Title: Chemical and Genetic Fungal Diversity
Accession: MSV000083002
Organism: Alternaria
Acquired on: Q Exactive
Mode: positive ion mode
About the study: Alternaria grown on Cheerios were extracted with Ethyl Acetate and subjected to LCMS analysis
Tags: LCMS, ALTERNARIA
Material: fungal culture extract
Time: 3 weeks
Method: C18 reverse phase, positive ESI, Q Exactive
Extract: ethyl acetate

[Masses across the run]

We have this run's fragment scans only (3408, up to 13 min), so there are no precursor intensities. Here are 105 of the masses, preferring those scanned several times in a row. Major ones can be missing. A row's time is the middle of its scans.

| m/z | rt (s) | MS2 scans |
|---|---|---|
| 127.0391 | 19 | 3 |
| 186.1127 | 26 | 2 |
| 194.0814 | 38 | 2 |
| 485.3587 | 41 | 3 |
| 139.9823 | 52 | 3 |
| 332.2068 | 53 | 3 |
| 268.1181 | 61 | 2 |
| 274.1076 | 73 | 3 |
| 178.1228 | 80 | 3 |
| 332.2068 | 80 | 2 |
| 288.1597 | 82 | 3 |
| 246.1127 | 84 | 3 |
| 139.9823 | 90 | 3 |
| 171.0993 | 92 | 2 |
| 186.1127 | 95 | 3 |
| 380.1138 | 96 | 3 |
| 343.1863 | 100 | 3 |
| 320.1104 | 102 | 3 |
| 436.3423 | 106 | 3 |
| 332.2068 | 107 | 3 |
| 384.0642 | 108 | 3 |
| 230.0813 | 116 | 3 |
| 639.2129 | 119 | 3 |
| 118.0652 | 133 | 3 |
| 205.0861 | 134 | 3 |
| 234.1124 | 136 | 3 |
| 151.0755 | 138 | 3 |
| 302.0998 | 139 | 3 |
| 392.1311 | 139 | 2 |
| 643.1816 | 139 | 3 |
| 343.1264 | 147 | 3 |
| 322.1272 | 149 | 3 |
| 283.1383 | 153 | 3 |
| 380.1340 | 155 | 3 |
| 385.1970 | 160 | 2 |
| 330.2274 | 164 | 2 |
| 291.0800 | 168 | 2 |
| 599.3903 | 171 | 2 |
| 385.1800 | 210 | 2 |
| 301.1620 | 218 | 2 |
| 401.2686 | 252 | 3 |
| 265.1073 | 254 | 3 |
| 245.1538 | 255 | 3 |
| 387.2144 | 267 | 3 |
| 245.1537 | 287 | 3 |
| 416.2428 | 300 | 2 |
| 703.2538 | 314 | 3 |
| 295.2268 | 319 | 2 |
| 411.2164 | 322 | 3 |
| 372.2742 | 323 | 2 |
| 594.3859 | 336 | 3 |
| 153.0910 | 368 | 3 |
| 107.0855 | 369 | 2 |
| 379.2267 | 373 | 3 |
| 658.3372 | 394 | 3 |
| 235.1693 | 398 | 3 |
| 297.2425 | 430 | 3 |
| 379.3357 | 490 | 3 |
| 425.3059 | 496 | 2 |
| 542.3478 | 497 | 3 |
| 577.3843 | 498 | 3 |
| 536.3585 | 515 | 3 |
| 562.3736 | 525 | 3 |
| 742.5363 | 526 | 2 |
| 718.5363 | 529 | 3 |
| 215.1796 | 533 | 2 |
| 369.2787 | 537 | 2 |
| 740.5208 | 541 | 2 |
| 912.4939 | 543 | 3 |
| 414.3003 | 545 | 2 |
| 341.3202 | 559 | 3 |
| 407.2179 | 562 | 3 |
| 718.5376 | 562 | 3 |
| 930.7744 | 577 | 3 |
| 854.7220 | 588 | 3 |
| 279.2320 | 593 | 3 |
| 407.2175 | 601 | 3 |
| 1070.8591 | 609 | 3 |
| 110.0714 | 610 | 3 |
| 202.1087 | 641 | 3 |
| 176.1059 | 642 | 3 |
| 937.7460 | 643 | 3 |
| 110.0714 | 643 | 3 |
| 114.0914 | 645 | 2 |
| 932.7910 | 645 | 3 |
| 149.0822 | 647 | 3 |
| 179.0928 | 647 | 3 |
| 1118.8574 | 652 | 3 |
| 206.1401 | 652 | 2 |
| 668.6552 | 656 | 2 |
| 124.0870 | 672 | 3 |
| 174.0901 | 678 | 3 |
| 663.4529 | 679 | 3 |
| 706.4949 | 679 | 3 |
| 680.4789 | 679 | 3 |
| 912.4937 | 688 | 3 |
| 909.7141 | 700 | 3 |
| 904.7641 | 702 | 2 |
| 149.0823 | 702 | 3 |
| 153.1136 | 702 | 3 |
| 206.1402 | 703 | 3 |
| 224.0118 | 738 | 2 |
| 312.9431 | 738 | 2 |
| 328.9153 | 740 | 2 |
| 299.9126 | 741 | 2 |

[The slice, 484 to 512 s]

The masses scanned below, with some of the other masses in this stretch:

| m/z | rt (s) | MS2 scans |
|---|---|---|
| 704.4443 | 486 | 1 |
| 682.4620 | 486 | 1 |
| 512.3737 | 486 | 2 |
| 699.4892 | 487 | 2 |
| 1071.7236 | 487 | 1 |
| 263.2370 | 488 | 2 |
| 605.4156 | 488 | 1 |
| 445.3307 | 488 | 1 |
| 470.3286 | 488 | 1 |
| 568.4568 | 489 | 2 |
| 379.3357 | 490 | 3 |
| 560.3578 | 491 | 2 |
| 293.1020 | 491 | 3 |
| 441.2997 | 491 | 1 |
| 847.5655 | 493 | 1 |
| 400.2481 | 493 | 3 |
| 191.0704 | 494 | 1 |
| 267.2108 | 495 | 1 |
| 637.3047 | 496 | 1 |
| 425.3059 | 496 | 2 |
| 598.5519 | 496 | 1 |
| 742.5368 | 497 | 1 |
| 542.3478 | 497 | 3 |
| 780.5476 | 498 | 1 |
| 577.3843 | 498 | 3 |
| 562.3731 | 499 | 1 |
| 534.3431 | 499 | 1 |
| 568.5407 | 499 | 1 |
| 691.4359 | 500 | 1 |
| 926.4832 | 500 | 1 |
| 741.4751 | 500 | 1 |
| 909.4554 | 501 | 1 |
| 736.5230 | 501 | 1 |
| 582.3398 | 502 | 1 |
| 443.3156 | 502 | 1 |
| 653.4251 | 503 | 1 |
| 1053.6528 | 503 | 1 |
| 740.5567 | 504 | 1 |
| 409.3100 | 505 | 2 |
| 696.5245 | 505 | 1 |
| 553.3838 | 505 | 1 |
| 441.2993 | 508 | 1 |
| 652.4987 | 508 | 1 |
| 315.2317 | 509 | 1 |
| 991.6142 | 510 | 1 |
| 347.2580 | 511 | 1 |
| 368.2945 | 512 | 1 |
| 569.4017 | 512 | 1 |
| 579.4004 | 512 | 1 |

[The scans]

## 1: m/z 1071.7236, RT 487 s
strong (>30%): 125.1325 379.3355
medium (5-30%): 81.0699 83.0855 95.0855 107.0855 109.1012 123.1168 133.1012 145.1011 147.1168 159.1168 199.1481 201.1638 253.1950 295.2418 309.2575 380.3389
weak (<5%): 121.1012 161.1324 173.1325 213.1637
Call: Fragments with one fitting formula: 159.1168 C12H15+, 147.1168 C11H15+, 145.1011 C11H13+, 133.1012 C10H13+, 125.1325 C9H17+, 123.1168 C9H15+, 109.1012 C8H13+, 107.0855 C8H11+, 95.0855 C7H11+, 83.0855 C6H11+, 81.0699 C6H9+.

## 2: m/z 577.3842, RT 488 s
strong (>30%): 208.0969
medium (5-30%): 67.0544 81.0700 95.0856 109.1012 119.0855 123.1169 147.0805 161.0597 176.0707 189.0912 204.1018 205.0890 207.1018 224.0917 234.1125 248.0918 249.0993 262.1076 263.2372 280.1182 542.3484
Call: Likely formula C32H49NO7 ([M+NH4]+, ion C32H53N2O7+). (p = 0.91).
Peak assignments:
  67.0544 C5H7+
  81.0700 C6H9+
  95.0856 C7H11+
  109.1012 C8H13+
  119.0855 C9H11+
  123.1169 C9H15+
  147.0805 C10H11O+
  161.0597 C10H9O2+
  176.0707 C10H10NO2+
  189.0912 C12H13O2+
  204.1018 C12H14NO2+
  207.1018 C12H15O3+
  208.0969 C11H14NO3+
  224.0917 C11H14NO4+
  234.1125 C13H16NO3+
  248.0918 C13H14NO4+
  262.1076 C14H16NO4+
  263.2372 C18H31O+
  280.1182 C14H18NO5+
  542.3484 C32H48NO6+ loss of H2O + NH3

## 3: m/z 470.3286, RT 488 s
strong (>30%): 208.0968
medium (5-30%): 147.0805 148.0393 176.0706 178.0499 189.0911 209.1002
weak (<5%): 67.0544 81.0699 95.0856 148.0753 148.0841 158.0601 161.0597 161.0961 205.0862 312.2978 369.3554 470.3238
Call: Tentative formulas, best first: C26H48NO4S+ 0.17. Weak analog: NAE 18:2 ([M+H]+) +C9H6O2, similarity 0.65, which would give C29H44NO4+.

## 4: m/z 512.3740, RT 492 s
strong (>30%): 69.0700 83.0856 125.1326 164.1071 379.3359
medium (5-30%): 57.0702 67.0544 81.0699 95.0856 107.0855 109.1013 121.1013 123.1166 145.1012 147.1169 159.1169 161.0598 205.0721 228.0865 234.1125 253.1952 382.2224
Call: Best ion formula, uncertain: C32H50NO4+. (p = 0.71).
Peak assignments:
  57.0702 C4H9+
  67.0544 C5H7+
  69.0700 C5H9+
  81.0699 C6H9+
  83.0856 C6H11+
  95.0856 C7H11+
  107.0855 C8H11+
  109.1013 C8H13+
  121.1013 C9H13+
  123.1166 C9H15+
  125.1326 C9H17+
  145.1012 C11H13+
  147.1169 C11H15+
  159.1169 C12H15+
  161.0598 C10H9O2+
  164.1071 C10H14NO+
  234.1125 C13H16NO3+
  253.1952 C19H25+
  379.3359 C28H43+
Ranked candidates for C32H49NO4 [M+H]+:
  1-(ergostan-3beta-yl)-aspartate, CC(C)C(C)C=CC(C)C1CCC2C3=CC=C4CC(OC(=O)C(N)CC(=O)O)CCC4(C)C3CCC21C, p=35%
  other, p=65%

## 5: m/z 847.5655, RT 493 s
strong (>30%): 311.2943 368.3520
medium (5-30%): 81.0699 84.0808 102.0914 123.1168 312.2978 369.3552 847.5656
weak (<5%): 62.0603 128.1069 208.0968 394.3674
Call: Fragments with one fitting formula: 123.1168 C9H15+, 102.0914 C5H12NO+, 84.0808 C5H10N+, 81.0699 C6H9+.

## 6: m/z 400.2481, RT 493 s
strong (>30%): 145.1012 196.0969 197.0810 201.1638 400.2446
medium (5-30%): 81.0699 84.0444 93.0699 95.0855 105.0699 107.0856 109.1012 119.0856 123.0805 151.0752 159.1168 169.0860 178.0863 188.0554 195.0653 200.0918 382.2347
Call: Likely formula C24H33NO4 ([M+H]+, ion C24H34NO4+). (p = 0.84).
Peak assignments:
  81.0699 C6H9+
  84.0444 C4H6NO+
  93.0699 C7H9+
  95.0855 C7H11+
  105.0699 C8H9+
  107.0856 C8H11+
  109.1012 C8H13+
  119.0856 C9H11+
  123.0805 C8H11O+
  145.1012 C11H13+
  151.0752 C9H11O2+
  159.1168 C12H15+
  169.0860 C9H13O3+
  178.0863 C10H12NO2+
  195.0653 C10H11O4+
  196.0969 C10H14NO3+
  197.0810 C10H13O4+
  200.0918 C9H14NO4+
  201.1638 C15H21+
  400.2446 C24H34NO4+ (precursor)

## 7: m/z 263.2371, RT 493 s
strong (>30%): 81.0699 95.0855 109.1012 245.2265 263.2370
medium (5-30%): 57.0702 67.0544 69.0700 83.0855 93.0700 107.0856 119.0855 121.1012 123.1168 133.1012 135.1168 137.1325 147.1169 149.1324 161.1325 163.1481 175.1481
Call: Ion formula C18H31O+; adduct and structure open. (p = 1.00). Class: Fatty Acyls.
Peak assignments:
  57.0702 C4H9+
  67.0544 C5H7+
  69.0700 C5H9+
  81.0699 C6H9+
  83.0855 C6H11+
  93.0700 C7H9+
  95.0855 C7H11+
  107.0856 C8H11+
  109.1012 C8H13+
  119.0855 C9H11+
  121.1012 C9H13+
  123.1168 C9H15+
  133.1012 C10H13+
  135.1168 C10H15+
  137.1325 C10H17+
  147.1169 C11H15+
  149.1324 C11H17+
  161.1325 C12H17+
  163.1481 C12H19+
  175.1481 C13H19+ loss of C5H12O
  245.2265 C18H29+ loss of H2O
  263.2370 C18H31O+ (precursor)

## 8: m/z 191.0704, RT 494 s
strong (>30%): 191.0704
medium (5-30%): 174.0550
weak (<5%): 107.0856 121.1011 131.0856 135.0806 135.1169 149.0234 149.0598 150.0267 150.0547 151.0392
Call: Reads as calcium adduct ion (CaC5H15N2O3+). (p = 0.74)

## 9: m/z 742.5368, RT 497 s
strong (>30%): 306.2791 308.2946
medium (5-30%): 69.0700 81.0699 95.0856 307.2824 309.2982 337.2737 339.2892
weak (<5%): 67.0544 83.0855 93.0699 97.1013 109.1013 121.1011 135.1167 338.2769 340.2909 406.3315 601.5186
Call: [M+H]+ of C41H76NO8P; a weak lead is LNAPE 18:1/N-18:2, CCCCCC=CCC=CCCCCCCCC(=O)NCCOP(=O)(O)OCC(O)COC(=O)CCCCCCCC=CCCCCCCCC or something close to it. (p = 0.56).
Peak assignments:
  67.0544 C5H7+
  69.0700 C5H9+
  81.0699 C6H9+
  83.0855 C6H11+
  95.0856 C7H11+
  306.2791 C20H36NO+
  308.2946 C20H38NO+
  337.2737 C21H37O3+
  339.2892 C21H39O3+
  601.5186 C39H69O4+

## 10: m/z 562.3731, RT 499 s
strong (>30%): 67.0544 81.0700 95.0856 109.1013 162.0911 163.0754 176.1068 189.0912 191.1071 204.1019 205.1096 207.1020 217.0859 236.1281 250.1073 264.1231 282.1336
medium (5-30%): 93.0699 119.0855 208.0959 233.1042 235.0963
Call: Best ion formula, uncertain: C32H52NO7+. (p = 0.59).
Peak assignments:
  67.0544 C5H7+
  81.0700 C6H9+
  93.0699 C7H9+
  95.0856 C7H11+
  109.1013 C8H13+
  119.0855 C9H11+
  162.0911 C10H12NO+
  163.0754 C10H11O2+
  176.1068 C11H14NO+
  189.0912 C12H13O2+
  191.1071 C12H15O2+
  204.1019 C12H14NO2+
  205.1096 C12H15NO2+•
  207.1020 C12H15O3+
  217.0859 C13H13O3+
  233.1042 C13H15NO3+•
  235.0963 C13H15O4+
  236.1281 C13H18NO3+
  250.1073 C13H16NO4+
  264.1231 C14H18NO4+
  282.1336 C14H20NO5+
Ranked candidates for C32H51NO7 [M+H]+:
  C=CC=CC(C)C(OC(N)=O)C(C)C(O)C(C)CC(C)=CC(C)C(O)C(C)C=CC(O)CC1OC(=O)C=CC1C, p=11%
  other, p=89%

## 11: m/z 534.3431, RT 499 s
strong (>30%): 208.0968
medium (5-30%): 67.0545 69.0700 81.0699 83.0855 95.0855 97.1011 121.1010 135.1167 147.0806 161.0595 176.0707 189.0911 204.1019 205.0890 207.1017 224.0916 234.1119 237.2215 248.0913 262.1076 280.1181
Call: Likely formula C30H47NO7 ([M+H]+, ion C30H48NO7+). (p = 0.77).
Peak assignments:
  67.0545 C5H7+
  69.0700 C5H9+
  81.0699 C6H9+
  83.0855 C6H11+
  95.0855 C7H11+
  97.1011 C7H13+
  121.1010 C9H13+
  135.1167 C10H15+
  147.0806 C10H11O+
  161.0595 C10H9O2+
  176.0707 C10H10NO2+
  189.0911 C12H13O2+
  204.1019 C12H14NO2+
  205.0890 C15H11N+•
  207.1017 C12H15O3+
  208.0968 C11H14NO3+
  224.0916 C11H14NO4+
  234.1119 C13H16NO3+
  237.2215 C16H29O+
  248.0913 C13H14NO4+
  262.1076 C14H16NO4+
  280.1181 C14H18NO5+

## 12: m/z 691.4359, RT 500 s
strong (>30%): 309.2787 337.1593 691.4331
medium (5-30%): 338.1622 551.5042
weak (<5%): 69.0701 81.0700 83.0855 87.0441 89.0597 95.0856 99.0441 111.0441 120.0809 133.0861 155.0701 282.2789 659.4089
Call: Tentative formulas, best first: C34H63N2O12+ 0.09.

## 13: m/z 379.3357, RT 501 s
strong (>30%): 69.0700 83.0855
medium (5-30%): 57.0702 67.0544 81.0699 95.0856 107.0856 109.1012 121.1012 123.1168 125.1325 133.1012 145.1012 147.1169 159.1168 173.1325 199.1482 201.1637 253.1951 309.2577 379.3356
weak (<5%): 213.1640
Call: Ion formula C28H43+; adduct and structure open. (p = 1.00). Class: Steroids and steroid derivatives.
Peak assignments:
  57.0702 C4H9+
  67.0544 C5H7+
  69.0700 C5H9+
  81.0699 C6H9+
  83.0855 C6H11+
  95.0856 C7H11+
  107.0856 C8H11+
  109.1012 C8H13+
  121.1012 C9H13+
  123.1168 C9H15+
  125.1325 C9H17+
  133.1012 C10H13+
  145.1012 C11H13+
  147.1169 C11H15+
  159.1168 C12H15+
  173.1325 C13H17+
  199.1482 C15H19+
  201.1637 C15H21+
  213.1640 C16H21+
  253.1951 C19H25+
  309.2577 C23H33+ loss of C5H10
  379.3356 C28H43+ (precursor)
Ranked candidates:
  Ergosterol, CC(C)C(C)C=CC(C)C1CCC2C3=CC=C4CC(O)CCC4(C)C3CCC21C as [M+H-H2O]+, p=26%
  CC(C)C(C)C=CC(C)C1CCC2C3C(O)C=C4CC(O)CCC4(C)C3CCC12C as [M+H-2H2O]+, p=8%
  CC1=C(C=CC2=CCCC3(C)C2CCC3C(C)C=CC(C)C(C)C)CC(O)CC1 as [M+H-H2O]+, p=4%
  ergosta-7,22-diene-3beta,6beta-diol, CC(C)C(C)C=CC(C)C1CCC2C3=CC(O)C4CC(O)CCC4(C)C3CCC21C as [M+H-2H2O]+, p=3%
  other, p=59%

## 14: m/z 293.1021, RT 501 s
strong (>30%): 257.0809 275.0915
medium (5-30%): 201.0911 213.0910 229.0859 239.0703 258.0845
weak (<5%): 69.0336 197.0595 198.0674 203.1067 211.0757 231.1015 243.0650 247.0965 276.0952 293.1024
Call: Level 2: Altenuene | C15H16O6 | [M+H]+ | COc1cc(O)c2c(c1)C1=CC(O)C(O)CC1(C)OC2=O.
Peak assignments:
  69.0336 C4H5O+
  203.1067 C13H15O2+ loss of C2H2O4
  213.0910 C14H13O2+ loss of CH4O4
  229.0859 C14H13O3+ loss of CH2O2 + H2O
  231.1015 C14H15O3+ loss of CH2O3
  239.0703 C15H11O3+ loss of 3 H2O
  247.0965 C14H15O4+ loss of CH2O2
  257.0809 C15H13O4+ loss of 2 H2O
  275.0915 C15H15O5+ loss of H2O
  293.1024 C15H17O6+ (precursor)

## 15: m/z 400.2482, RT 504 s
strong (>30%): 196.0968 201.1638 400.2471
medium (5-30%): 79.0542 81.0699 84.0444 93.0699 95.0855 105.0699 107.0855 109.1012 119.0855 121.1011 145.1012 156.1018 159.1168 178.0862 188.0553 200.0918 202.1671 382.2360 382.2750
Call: Level 3: C24H33NO4 | [M+H]+ | Altersetin or isomer | CC=CC=CC1C=CC2CC(C)CCC2C1(C)C(O)=C1C(=O)C(C(C)O)N=C1O Ambiguous: CC=CC=CC1C=CC2CC(C)CCC2C1(C)C(=O)c1c(O)[nH]c(C(C)O)c1O fits too. Class: Pyrrolines.
Peak assignments:
  79.0542 C6H7+
  81.0699 C6H9+
  84.0444 C4H6NO+
  93.0699 C7H9+
  95.0855 C7H11+
  105.0699 C8H9+
  107.0855 C8H11+
  109.1012 C8H13+
  119.0855 C9H11+
  121.1011 C9H13+
  145.1012 C11H13+
  159.1168 C12H15+
  178.0862 C10H12NO2+
  196.0968 C10H14NO3+
  201.1638 C15H21+
  400.2471 C24H34NO4+ (precursor)

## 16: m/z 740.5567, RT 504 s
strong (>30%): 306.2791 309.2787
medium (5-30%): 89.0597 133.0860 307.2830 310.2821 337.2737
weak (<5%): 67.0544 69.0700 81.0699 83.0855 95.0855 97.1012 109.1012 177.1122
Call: Fragments with one fitting formula: 133.0860 C6H13O3+, 89.0597 C4H9O2+. Commonly read as 89.0597 (polyethylene glycol unit), though other structures fit.

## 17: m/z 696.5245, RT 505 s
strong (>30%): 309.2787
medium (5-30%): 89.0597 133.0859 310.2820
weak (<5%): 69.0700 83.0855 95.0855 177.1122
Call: [M+NH4]+ of C36H70O11; a weak lead is CCCCCCCCC=CCCCCCCCC(=O)OCCOCCOCCOCCOCCOCCOCCOCCOCCO or something close to it. (p = 0.65). Class: Fatty Acyls.
Peak assignments:
  89.0597 C4H9O2+
  133.0859 C6H13O3+
  309.2787 C20H37O2+

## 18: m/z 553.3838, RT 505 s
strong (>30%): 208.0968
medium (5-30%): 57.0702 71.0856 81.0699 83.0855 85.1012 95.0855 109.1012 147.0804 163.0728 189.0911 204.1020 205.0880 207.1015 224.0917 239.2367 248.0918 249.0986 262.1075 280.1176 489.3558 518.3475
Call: Best ion formula, uncertain: C30H53N2O7+. Another ion of the same compound would help confirm this. (p = 0.85).
Peak assignments:
  57.0702 C4H9+
  71.0856 C5H11+
  81.0699 C6H9+
  83.0855 C6H11+
  85.1012 C6H13+
  95.0855 C7H11+
  109.1012 C8H13+
  147.0804 C10H11O+
  189.0911 C12H13O2+
  204.1020 C12H14NO2+
  205.0880 C15H11N+•
  207.1015 C12H15O3+
  208.0968 C11H14NO3+
  224.0917 C11H14NO4+
  239.2367 C16H31O+
  248.0918 C13H14NO4+
  262.1075 C14H16NO4+
  280.1176 C14H18NO5+
  518.3475 C30H48NO6+ loss of H2O + NH3

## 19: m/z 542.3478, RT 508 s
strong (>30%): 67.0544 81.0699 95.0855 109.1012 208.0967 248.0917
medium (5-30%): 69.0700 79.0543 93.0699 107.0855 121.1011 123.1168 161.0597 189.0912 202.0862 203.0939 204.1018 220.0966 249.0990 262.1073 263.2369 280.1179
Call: This mass peaks at the same time as that of scan 2, and the two masses fit one molecule, C32H49NO7, as [M+NH4]+ there and [M+H-H2O]+ here. So this ion is probably C32H48NO6+.
Peak assignments:
  67.0544 C5H7+
  69.0700 C5H9+
  79.0543 C6H7+
  81.0699 C6H9+
  93.0699 C7H9+
  95.0855 C7H11+
  107.0855 C8H11+
  109.1012 C8H13+
  121.1011 C9H13+
  123.1168 C9H15+
  161.0597 C10H9O2+
  189.0912 C12H13O2+
  202.0862 C12H12NO2+
  203.0939 C12H13NO2+•
  204.1018 C12H14NO2+
  208.0967 C11H14NO3+
  220.0966 C12H14NO3+
  248.0917 C13H14NO4+
  249.0990 C13H15NO4+•
  262.1073 C14H16NO4+
  263.2369 C18H31O+
  280.1179 C14H18NO5+

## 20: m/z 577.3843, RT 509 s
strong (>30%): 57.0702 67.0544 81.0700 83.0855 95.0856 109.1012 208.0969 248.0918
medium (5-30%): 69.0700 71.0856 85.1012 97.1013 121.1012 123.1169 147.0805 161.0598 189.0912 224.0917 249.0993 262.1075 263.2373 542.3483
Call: Likely formula C32H49NO7 ([M+NH4]+, ion C32H53N2O7+). (p = 0.91).
Peak assignments:
  57.0702 C4H9+
  67.0544 C5H7+
  69.0700 C5H9+
  71.0856 C5H11+
  81.0700 C6H9+
  83.0855 C6H11+
  85.1012 C6H13+
  95.0856 C7H11+
  97.1013 C7H13+
  109.1012 C8H13+
  121.1012 C9H13+
  123.1169 C9H15+
  147.0805 C10H11O+
  161.0598 C10H9O2+
  189.0912 C12H13O2+
  208.0969 C11H14NO3+
  224.0917 C11H14NO4+
  248.0918 C13H14NO4+
  249.0993 C13H15NO4+•
  262.1075 C14H16NO4+
  263.2373 C18H31O+
  542.3483 C32H48NO6+ loss of H2O + NH3

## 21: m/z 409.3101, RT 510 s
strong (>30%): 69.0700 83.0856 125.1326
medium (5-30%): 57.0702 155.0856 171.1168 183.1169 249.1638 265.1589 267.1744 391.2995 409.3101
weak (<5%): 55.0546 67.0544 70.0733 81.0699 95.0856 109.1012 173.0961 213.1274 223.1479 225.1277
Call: Ion formula C28H41O2+; adduct and structure open. (p = 0.97).
Peak assignments:
  57.0702 C4H9+
  69.0700 C5H9+
  81.0699 C6H9+
  83.0856 C6H11+
  95.0856 C7H11+
  109.1012 C8H13+
  125.1326 C9H17+
  155.0856 C12H11+
  171.1168 C13H15+
  183.1169 C14H15+
  249.1638 C19H21+
  265.1589 C19H21O+
  267.1744 C19H23O+
  391.2995 C28H39O+ loss of H2O
  409.3101 C28H41O2+ (precursor)

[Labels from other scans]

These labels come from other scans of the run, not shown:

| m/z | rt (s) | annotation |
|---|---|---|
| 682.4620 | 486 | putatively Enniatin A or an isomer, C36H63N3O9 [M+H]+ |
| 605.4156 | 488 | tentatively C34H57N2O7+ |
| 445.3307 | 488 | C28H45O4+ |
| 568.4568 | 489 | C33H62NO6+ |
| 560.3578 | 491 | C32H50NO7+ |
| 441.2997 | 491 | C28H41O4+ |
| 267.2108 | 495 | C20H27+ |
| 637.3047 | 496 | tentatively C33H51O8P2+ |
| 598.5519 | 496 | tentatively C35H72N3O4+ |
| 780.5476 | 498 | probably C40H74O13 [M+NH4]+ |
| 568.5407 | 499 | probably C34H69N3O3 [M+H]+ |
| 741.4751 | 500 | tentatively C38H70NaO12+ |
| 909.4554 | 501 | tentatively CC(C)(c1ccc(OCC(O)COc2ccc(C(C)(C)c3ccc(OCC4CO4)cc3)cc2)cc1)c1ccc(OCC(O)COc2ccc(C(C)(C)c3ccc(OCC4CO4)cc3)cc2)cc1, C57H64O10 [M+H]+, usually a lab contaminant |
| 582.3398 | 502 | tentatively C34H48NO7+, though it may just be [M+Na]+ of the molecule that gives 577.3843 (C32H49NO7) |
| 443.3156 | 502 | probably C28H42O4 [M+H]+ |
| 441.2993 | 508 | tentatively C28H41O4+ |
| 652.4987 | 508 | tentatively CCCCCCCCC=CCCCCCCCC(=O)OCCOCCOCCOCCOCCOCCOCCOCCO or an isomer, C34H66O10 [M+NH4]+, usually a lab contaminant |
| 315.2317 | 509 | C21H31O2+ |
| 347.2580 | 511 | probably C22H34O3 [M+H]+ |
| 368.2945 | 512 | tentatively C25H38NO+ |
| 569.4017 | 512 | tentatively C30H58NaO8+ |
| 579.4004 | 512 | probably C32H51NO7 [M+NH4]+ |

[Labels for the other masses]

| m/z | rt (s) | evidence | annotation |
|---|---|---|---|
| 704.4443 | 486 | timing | probably [M+Na]+ of the molecule that gives 682.4620 (putatively Enniatin A or an isomer) |
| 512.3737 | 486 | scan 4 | tentatively C32H50NO4+ |
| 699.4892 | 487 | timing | probably [M+NH4]+ of the molecule that gives 682.4620 (putatively Enniatin A or an isomer) |
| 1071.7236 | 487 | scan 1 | unassigned |
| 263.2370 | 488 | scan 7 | C18H31O+ |
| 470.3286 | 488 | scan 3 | unassigned |
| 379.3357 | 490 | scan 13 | C28H43+ |
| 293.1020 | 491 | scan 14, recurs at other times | putatively Altenuene, C15H16O6 [M+H]+ (perhaps background, or a peak's tail) |
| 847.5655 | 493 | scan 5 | unassigned |
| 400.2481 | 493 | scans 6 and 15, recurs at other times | tentatively Altersetin or an isomer, C24H33NO4 [M+H]+ (perhaps background, or a peak's tail) |
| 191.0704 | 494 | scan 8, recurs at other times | probably a calcium adduct ion (perhaps background, or a peak's tail) |
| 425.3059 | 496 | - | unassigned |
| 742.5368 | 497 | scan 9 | tentatively LNAPE 18:1/N-18:2 or an isomer, C41H76NO8P [M+H]+ |
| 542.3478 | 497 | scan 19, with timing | probably [M+H-H2O]+ of the molecule that gives 577.3843 (C32H49NO7) |
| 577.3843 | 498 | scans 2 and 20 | probably C32H49NO7 [M+NH4]+ |
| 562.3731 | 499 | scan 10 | tentatively C32H52NO7+ |
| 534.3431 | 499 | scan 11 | probably C30H47NO7 [M+H]+ |
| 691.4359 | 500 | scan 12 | unassigned |
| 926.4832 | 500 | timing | probably [M+NH4]+ of the molecule that gives 909.4554 (C57H64O10), usually a lab contaminant |
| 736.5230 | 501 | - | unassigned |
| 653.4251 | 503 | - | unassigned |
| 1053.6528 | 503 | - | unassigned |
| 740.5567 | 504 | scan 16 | unassigned |
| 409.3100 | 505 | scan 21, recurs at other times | C28H41O2+ (perhaps background, or a peak's tail) |
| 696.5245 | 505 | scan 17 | tentatively CCCCCCCCC=CCCCCCCCC(=O)OCCOCCOCCOCCOCCOCCOCCOCCOCCO or an isomer, C36H70O11 [M+NH4]+, usually a lab contaminant |
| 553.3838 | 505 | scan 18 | tentatively C30H53N2O7+ |
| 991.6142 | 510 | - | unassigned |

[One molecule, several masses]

- At 486 s, 3 masses probably come from one molecule, putatively Enniatin A or an isomer (C36H63N3O9): 682.4620 [M+H]+, 704.4443 [M+Na]+ and 699.4892 [M+NH4]+.
- At 498 s, 2 masses probably come from one molecule, C32H49NO7: 577.3843 [M+NH4]+ and 542.3478 [M+H-H2O]+.
- At 501 s, 2 masses probably come from one molecule, tentatively CC(C)(c1ccc(OCC(O)COc2ccc(C(C)(C)c3ccc(OCC4CO4)cc3)cc2)cc1)c1ccc(OCC(O)COc2ccc(C(C)(C)c3ccc(OCC4CO4)cc3)cc2)cc1 (C57H64O10), usually a lab contaminant: 909.4554 [M+H]+ and 926.4832 [M+NH4]+.